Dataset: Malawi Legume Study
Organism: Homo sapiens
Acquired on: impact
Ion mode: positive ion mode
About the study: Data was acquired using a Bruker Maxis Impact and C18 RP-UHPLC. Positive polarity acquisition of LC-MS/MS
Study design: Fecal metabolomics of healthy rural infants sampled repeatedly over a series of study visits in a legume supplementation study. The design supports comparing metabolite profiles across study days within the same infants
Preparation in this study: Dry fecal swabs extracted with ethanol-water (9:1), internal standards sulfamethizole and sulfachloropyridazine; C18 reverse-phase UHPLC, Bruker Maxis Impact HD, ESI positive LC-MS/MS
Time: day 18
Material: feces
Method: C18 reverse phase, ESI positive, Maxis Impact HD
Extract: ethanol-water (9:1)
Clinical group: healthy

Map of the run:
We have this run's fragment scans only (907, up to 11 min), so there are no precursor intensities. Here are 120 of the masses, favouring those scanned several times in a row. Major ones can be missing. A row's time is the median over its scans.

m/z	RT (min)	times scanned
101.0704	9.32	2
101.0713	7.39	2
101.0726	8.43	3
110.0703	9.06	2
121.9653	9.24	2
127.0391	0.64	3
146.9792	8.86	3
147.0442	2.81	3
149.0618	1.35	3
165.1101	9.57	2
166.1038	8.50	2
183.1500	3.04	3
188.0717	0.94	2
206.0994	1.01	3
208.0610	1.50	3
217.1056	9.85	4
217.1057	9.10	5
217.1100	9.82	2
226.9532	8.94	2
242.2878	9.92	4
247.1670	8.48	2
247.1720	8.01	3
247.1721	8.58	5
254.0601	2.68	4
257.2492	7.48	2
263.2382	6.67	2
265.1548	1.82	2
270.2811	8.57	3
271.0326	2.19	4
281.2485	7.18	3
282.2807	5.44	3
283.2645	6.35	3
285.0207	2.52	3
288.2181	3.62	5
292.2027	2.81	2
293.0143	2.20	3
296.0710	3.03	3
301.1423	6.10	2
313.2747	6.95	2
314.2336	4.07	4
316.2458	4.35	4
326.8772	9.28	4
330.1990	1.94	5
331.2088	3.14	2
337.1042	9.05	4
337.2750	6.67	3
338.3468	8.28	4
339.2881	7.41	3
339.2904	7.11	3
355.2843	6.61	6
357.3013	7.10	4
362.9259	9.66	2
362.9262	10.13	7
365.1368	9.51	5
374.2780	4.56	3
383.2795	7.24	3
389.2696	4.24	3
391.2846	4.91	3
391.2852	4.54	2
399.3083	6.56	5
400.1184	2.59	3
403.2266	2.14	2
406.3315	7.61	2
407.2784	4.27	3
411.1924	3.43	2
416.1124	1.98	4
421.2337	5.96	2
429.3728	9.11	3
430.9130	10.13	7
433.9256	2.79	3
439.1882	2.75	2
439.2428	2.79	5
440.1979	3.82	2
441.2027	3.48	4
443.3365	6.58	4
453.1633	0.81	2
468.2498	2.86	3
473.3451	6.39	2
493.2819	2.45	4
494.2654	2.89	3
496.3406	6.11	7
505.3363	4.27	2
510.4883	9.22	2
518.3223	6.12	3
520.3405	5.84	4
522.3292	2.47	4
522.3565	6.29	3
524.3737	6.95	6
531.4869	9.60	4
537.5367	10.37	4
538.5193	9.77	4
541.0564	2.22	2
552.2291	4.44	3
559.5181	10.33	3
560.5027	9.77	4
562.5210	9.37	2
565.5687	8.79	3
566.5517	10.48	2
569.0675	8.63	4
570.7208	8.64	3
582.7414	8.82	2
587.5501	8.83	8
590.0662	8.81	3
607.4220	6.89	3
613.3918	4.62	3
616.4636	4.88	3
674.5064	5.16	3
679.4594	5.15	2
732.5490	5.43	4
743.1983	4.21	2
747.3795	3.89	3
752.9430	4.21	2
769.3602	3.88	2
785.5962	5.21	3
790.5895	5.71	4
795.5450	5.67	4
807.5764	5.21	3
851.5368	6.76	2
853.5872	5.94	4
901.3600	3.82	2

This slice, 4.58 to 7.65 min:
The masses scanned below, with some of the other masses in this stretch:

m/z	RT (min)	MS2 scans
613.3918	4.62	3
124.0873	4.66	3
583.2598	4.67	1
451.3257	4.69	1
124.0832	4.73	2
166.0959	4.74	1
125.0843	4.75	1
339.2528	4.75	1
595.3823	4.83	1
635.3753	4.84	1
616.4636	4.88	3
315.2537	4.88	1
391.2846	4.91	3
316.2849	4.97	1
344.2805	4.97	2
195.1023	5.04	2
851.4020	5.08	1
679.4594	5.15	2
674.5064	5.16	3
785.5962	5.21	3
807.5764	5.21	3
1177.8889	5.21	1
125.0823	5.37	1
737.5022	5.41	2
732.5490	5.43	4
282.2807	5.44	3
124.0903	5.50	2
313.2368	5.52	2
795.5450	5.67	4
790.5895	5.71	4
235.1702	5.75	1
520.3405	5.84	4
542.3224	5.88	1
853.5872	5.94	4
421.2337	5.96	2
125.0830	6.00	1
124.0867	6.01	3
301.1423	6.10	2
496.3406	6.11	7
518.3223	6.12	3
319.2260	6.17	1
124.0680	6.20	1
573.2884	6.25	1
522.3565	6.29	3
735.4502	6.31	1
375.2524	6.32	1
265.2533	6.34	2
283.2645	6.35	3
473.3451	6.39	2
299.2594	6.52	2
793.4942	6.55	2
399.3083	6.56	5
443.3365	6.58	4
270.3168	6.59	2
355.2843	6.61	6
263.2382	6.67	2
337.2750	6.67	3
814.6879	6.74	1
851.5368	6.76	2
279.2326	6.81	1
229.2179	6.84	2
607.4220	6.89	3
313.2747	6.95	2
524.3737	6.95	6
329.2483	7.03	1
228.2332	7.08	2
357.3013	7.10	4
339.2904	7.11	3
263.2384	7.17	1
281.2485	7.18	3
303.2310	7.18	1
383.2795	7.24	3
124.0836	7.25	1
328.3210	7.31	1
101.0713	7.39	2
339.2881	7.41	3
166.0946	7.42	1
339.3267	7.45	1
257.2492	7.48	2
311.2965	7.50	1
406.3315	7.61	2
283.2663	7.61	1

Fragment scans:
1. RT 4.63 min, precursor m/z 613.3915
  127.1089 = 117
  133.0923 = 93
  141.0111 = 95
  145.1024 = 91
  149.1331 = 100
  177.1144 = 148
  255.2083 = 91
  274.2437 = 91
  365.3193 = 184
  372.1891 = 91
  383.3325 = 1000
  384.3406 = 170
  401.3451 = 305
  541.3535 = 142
Low-mass fragments fit 149.1331 C11H17+. No confident formula. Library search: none.

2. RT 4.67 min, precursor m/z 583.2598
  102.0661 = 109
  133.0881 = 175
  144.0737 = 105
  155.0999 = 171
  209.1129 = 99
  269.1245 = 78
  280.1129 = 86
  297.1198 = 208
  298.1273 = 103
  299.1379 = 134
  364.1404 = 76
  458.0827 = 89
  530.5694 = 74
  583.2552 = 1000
Best ion formula, uncertain: C33H35N4O6+. A better scan would help confirm this.

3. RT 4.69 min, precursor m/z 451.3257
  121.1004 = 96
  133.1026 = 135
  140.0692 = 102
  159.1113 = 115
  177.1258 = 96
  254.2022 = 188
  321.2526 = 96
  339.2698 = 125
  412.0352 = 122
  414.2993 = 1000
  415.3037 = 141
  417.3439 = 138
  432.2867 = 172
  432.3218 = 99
Glycoursodeoxycholic acid, CC(CCC(=O)NCC(=O)O)C1CCC2C3C(O)CC4CC(O)CCC4(C)C3CCC12C or a close isomer (C26H43NO5, [M+H]+). (p = 0.93) Likely class: Steroids and steroid derivatives. What was isolated is the M+1 isotope of that ion.

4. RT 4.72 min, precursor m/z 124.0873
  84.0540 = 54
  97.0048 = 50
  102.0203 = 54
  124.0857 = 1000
C6H10N3+; most likely C6H9N3 as [M+H]+. No structure assigned.

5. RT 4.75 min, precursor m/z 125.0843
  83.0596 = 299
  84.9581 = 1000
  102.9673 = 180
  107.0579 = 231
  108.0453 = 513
No confident formula. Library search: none.

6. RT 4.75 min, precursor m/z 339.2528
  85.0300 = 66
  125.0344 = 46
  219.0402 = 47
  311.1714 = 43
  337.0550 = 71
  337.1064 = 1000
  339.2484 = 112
Best ion formula, uncertain: C18H36NaO4+. A better scan would help confirm this. Much of the strong signal is not assigned to this ion.

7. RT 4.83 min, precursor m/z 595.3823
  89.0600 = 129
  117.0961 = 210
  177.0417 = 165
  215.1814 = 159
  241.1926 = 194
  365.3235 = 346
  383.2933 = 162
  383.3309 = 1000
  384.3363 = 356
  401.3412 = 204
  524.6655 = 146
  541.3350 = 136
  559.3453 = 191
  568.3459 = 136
Best ion formula, uncertain: C33H55O9+. A better scan would help confirm this.

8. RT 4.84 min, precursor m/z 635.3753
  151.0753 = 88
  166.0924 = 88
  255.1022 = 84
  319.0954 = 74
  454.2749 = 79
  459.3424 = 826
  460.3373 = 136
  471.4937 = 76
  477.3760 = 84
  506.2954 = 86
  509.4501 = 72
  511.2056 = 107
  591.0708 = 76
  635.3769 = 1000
C33H56NaO10+; most likely C33H56O10 as [M+Na]+. No structure assigned. A better scan would help confirm this. (p = 0.74).
Chance of each structure for C33H56O10 [M+Na]+:
- cholestane-3,7,12,25-tetrol-3-glucuronide, CC(CCCC(C)(C)O)C1CCC2C3C(O)CC4CC(OC5OC(C(=O)O)C(O)C(O)C5O)CCC4(C)C3CC(O)C12C: 15%
- CC(C)CC(CC(C)C1CCC2C3C(O)CC4CC(O)CCC4(C)C3CC(O)C12C)OC1OC(C(=O)O)C(O)C(O)C1O: 3%
- other: 82%
Peak assignments:
- 151.0753: C9H11O2+
- 255.1022: C16H15O3+
- 459.3424: C27H48NaO4+
- 635.3769: C33H56NaO10+ precursor

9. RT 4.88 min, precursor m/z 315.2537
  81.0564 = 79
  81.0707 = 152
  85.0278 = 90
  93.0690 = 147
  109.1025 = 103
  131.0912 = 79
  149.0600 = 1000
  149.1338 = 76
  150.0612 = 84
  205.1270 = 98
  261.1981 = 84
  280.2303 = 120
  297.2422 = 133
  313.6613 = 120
C18H35O4+; most likely C18H34O4 as [M+H]+. No structure assigned.

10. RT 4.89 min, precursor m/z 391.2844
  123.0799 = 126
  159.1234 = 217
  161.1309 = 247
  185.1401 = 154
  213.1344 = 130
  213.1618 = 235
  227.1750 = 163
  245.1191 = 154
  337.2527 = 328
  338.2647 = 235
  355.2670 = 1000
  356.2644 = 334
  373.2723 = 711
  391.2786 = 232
Composition C24H39O4+; not identified further.

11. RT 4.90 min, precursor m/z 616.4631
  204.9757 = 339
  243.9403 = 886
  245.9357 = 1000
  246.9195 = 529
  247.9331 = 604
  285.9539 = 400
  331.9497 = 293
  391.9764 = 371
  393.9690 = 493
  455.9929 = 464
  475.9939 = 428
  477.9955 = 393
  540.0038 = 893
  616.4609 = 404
Best ion formula, uncertain: C30H66NO11+. A better scan would help confirm this. Much of the strong signal is not assigned to this ion.

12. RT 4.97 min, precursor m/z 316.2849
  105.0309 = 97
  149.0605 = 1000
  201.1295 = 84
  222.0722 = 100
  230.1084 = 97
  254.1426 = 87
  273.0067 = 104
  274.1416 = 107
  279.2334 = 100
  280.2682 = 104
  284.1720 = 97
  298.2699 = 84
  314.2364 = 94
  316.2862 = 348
Best ion formula, uncertain: C18H38NO3+.

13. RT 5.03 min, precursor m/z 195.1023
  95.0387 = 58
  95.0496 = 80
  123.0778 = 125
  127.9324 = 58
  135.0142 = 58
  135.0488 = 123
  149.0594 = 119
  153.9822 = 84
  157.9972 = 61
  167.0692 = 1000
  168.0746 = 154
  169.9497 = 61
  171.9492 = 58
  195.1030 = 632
Composition C11H15O3+; not identified further.

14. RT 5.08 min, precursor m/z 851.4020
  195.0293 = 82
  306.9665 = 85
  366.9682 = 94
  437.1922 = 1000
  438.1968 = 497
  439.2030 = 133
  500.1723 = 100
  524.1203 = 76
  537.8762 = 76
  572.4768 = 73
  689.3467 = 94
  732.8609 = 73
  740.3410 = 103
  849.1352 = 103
Best ion formula, uncertain: C48H60NaO12+. A better scan would help confirm this. (p = 0.77).
Peak assignments:
- 195.0293: C9H7O5+

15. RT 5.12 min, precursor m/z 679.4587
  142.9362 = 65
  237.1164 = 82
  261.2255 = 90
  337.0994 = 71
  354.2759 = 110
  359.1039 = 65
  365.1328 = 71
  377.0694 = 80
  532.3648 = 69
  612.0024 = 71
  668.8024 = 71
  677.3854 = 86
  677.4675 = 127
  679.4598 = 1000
Best ion formula, uncertain: C33H68NaO12+. Another ion of the same compound would help confirm this.

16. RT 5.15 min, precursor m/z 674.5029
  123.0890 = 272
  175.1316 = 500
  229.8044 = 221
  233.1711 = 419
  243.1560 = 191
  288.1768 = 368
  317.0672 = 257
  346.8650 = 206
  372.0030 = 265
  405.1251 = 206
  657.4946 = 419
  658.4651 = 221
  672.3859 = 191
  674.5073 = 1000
Best ion formula, uncertain: C33H72NO12+. A better scan would help confirm this. Much of the strong signal is not assigned to this ion.

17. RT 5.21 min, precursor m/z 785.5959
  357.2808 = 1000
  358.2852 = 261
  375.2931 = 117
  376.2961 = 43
Composition C48H81O8+; not identified further. A better scan would help confirm this. (p = 0.96).
Peak assignments:
- 357.2808: C24H37O2+

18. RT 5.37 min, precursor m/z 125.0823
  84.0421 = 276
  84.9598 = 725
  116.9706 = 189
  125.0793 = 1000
Best ion formula, uncertain: C5H9N4+. A better scan would help confirm this.

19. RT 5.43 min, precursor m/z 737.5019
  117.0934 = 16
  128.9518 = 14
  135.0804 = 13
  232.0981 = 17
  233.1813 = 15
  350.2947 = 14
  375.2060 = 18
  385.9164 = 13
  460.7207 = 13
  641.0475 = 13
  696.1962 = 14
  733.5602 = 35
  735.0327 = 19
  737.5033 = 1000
Composition C36H74NaO13+; not identified further. Another ion of the same compound would help confirm this.

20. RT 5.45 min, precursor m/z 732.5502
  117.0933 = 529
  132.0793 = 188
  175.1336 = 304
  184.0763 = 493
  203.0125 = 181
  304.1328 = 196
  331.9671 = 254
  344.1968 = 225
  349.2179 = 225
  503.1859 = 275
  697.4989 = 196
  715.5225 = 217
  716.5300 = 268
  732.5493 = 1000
Mass differences fit NH3 to 715.5225. No confident formula. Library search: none.

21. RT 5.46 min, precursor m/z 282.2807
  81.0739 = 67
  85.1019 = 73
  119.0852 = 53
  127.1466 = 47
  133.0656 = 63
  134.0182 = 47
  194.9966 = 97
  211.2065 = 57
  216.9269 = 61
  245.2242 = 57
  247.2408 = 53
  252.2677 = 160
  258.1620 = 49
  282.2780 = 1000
Best ion formula, uncertain: C18H36NO+.

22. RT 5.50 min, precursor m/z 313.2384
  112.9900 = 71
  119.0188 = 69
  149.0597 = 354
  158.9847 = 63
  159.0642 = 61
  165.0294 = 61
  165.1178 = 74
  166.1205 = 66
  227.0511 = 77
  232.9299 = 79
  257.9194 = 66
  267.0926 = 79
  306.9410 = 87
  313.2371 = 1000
Best ion formula, uncertain: C18H33O4+. A better scan would help confirm this.

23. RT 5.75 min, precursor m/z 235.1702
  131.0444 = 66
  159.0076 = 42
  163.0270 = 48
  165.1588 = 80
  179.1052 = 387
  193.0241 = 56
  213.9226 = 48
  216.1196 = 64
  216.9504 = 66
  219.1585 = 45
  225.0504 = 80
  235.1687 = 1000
Composition C15H23O2+; not identified further. A better scan would help confirm this.

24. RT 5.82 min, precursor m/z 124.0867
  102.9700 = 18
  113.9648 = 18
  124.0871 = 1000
Best ion formula, uncertain: C6H10N3+. A better scan would help confirm this.

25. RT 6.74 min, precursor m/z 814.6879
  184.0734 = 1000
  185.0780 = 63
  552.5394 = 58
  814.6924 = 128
Probably SM 42:2;O2, C47H93N2O6P, as [M+H]+. What was isolated is the M+1 isotope of that ion. (p = 0.73)

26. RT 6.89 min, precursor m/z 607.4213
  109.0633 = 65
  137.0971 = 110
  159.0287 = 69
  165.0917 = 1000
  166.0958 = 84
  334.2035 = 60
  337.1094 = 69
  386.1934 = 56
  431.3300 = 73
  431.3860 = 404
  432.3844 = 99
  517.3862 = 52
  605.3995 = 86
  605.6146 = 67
Composition C35H59O8+; not identified further. (p = 0.95).
Peak assignments:
- 137.0971: C9H13O+
- 159.0287: C6H7O5+
- 165.0917: C10H13O2+

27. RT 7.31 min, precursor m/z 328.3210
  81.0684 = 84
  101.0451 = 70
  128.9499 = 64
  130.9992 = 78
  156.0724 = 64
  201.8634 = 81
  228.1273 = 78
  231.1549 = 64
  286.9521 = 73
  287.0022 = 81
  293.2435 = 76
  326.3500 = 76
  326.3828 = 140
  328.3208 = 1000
Best ion formula, uncertain: C20H42NO2+. A better scan would help confirm this.

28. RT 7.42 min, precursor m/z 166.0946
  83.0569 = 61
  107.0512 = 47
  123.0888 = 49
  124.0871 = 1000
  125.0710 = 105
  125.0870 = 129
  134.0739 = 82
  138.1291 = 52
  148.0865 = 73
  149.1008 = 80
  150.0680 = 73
Low-mass fragments fit 124.0871 C6H10N3+. No confident formula. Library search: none.

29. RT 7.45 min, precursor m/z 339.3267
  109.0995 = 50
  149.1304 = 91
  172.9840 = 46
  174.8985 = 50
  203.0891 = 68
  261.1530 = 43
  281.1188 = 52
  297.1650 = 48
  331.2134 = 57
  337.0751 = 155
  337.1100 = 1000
Best ion formula, uncertain: C22H43O2+. Much of the strong signal is not assigned to this ion.

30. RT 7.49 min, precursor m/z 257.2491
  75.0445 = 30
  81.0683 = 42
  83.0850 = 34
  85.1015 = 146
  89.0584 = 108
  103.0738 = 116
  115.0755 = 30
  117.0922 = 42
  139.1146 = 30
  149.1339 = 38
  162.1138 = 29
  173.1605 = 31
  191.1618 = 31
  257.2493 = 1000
Low-mass fragments fit 115.0755 C6H11O2+, 85.1015 C6H13+, 75.0445 C3H7O2+. No confident formula. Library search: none.

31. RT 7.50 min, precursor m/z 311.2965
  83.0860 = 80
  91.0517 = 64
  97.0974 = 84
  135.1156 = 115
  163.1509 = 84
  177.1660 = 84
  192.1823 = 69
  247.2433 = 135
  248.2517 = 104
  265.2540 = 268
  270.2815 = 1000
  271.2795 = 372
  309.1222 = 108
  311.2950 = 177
Composition C20H39O2+; not identified further. A better scan would help confirm this. Much of the strong signal is not assigned to this ion.

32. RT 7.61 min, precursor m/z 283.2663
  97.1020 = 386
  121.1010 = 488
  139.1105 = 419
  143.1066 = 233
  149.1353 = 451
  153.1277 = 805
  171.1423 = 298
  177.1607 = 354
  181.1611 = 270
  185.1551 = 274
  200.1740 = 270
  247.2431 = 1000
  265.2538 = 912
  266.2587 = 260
No confident formula. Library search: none.

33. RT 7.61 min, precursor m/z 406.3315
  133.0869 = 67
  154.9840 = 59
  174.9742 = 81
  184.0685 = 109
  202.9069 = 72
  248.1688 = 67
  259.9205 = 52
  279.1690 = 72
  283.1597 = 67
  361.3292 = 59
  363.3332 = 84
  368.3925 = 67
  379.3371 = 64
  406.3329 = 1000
Best ion formula, uncertain: C25H44NO3+. A better scan would help confirm this.

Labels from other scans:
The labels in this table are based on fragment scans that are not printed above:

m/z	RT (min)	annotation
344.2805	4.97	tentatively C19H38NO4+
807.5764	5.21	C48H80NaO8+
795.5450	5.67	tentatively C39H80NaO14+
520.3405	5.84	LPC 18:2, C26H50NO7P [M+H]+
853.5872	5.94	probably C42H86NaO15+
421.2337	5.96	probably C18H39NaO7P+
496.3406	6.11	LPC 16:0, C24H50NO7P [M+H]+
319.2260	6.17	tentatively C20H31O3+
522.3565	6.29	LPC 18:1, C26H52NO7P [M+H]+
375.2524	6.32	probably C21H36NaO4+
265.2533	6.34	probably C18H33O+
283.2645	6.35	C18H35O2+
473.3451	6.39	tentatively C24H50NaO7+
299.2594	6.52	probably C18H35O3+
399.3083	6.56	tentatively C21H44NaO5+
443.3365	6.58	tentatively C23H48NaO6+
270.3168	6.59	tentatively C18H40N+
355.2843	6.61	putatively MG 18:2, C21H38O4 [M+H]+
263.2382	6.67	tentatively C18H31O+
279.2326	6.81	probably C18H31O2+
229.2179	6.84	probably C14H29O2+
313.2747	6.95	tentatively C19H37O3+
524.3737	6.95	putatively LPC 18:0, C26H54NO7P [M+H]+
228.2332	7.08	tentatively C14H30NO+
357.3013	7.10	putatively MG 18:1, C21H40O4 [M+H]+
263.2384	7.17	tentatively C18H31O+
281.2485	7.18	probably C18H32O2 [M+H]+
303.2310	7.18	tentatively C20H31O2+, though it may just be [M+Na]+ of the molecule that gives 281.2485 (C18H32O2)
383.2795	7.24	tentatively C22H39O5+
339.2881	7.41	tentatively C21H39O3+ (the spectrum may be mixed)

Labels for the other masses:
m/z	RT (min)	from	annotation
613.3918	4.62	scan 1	unknown
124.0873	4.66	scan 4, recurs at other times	probably C6H9N3 [M+H]+ (perhaps background, or a peak's tail)
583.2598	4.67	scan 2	tentatively C33H35N4O6+
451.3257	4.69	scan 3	perhaps an isotope peak of C26H44NO5+
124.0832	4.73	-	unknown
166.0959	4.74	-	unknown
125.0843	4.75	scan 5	unknown
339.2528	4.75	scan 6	tentatively C18H36NaO4+ (the spectrum may be mixed)
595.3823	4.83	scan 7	tentatively C33H55O9+
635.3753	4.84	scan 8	probably C33H56O10 [M+Na]+
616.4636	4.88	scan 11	tentatively C30H66NO11+ (the spectrum may be mixed)
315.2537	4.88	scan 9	probably C18H34O4 [M+H]+
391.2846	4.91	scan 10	probably C24H39O4+
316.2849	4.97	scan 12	tentatively C18H38NO3+
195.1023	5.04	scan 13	probably C11H15O3+
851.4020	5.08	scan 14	tentatively C48H60NaO12+
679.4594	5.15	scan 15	tentatively C33H68NaO12+
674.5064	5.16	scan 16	tentatively C33H72NO12+ (the spectrum may be mixed)
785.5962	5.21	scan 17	probably C48H81O8+
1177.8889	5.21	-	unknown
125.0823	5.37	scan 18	tentatively C5H9N4+
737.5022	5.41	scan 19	probably C36H74NaO13+
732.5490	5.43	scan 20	unknown
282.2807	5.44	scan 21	tentatively C18H36NO+
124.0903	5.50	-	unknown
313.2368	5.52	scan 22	tentatively C18H33O4+
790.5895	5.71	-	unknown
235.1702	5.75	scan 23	probably C15H23O2+
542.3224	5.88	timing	probably [M+Na]+ of the molecule that gives 520.3405 (LPC 18:2)
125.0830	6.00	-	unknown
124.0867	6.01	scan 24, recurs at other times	tentatively C6H10N3+ (perhaps background, or a peak's tail)
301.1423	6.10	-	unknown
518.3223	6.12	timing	probably [M+Na]+ of the molecule that gives 496.3406 (LPC 16:0)
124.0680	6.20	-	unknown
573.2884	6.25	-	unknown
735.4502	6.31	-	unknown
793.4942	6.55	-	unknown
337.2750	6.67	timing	probably [M+H-H2O]+ of the molecule that gives 355.2843 (putatively MG 18:2)
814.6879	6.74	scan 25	perhaps an isotope peak of C47H94N2O6P+
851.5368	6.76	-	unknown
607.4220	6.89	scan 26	C35H59O8+
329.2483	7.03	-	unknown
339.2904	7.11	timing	probably [M+H-H2O]+ of the molecule that gives 357.3013 (putatively MG 18:1)
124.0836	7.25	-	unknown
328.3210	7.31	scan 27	tentatively C20H42NO2+
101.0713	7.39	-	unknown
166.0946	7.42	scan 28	unknown
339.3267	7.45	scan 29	tentatively C22H43O2+ (the spectrum may be mixed)
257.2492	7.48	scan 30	unknown
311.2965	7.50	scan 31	probably C20H39O2+ (the spectrum may be mixed)
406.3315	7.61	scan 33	tentatively C25H44NO3+
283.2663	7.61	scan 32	unknown

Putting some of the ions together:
- At 5.84 min, 2 masses probably come from one molecule, LPC 18:2 (C26H50NO7P): 520.3405 [M+H]+ and 542.3224 [M+Na]+.
- At 6.11 min, 2 masses probably come from one molecule, LPC 16:0 (C24H50NO7P): 496.3406 [M+H]+ and 518.3223 [M+Na]+.
- At 6.61 min, 2 masses probably come from one molecule, putatively MG 18:2 (C21H38O4): 355.2843 [M+H]+ and 337.2750 [M+H-H2O]+.
- At 7.10 min, 2 masses probably come from one molecule, putatively MG 18:1 (C21H40O4): 357.3013 [M+H]+ and 339.2904 [M+H-H2O]+.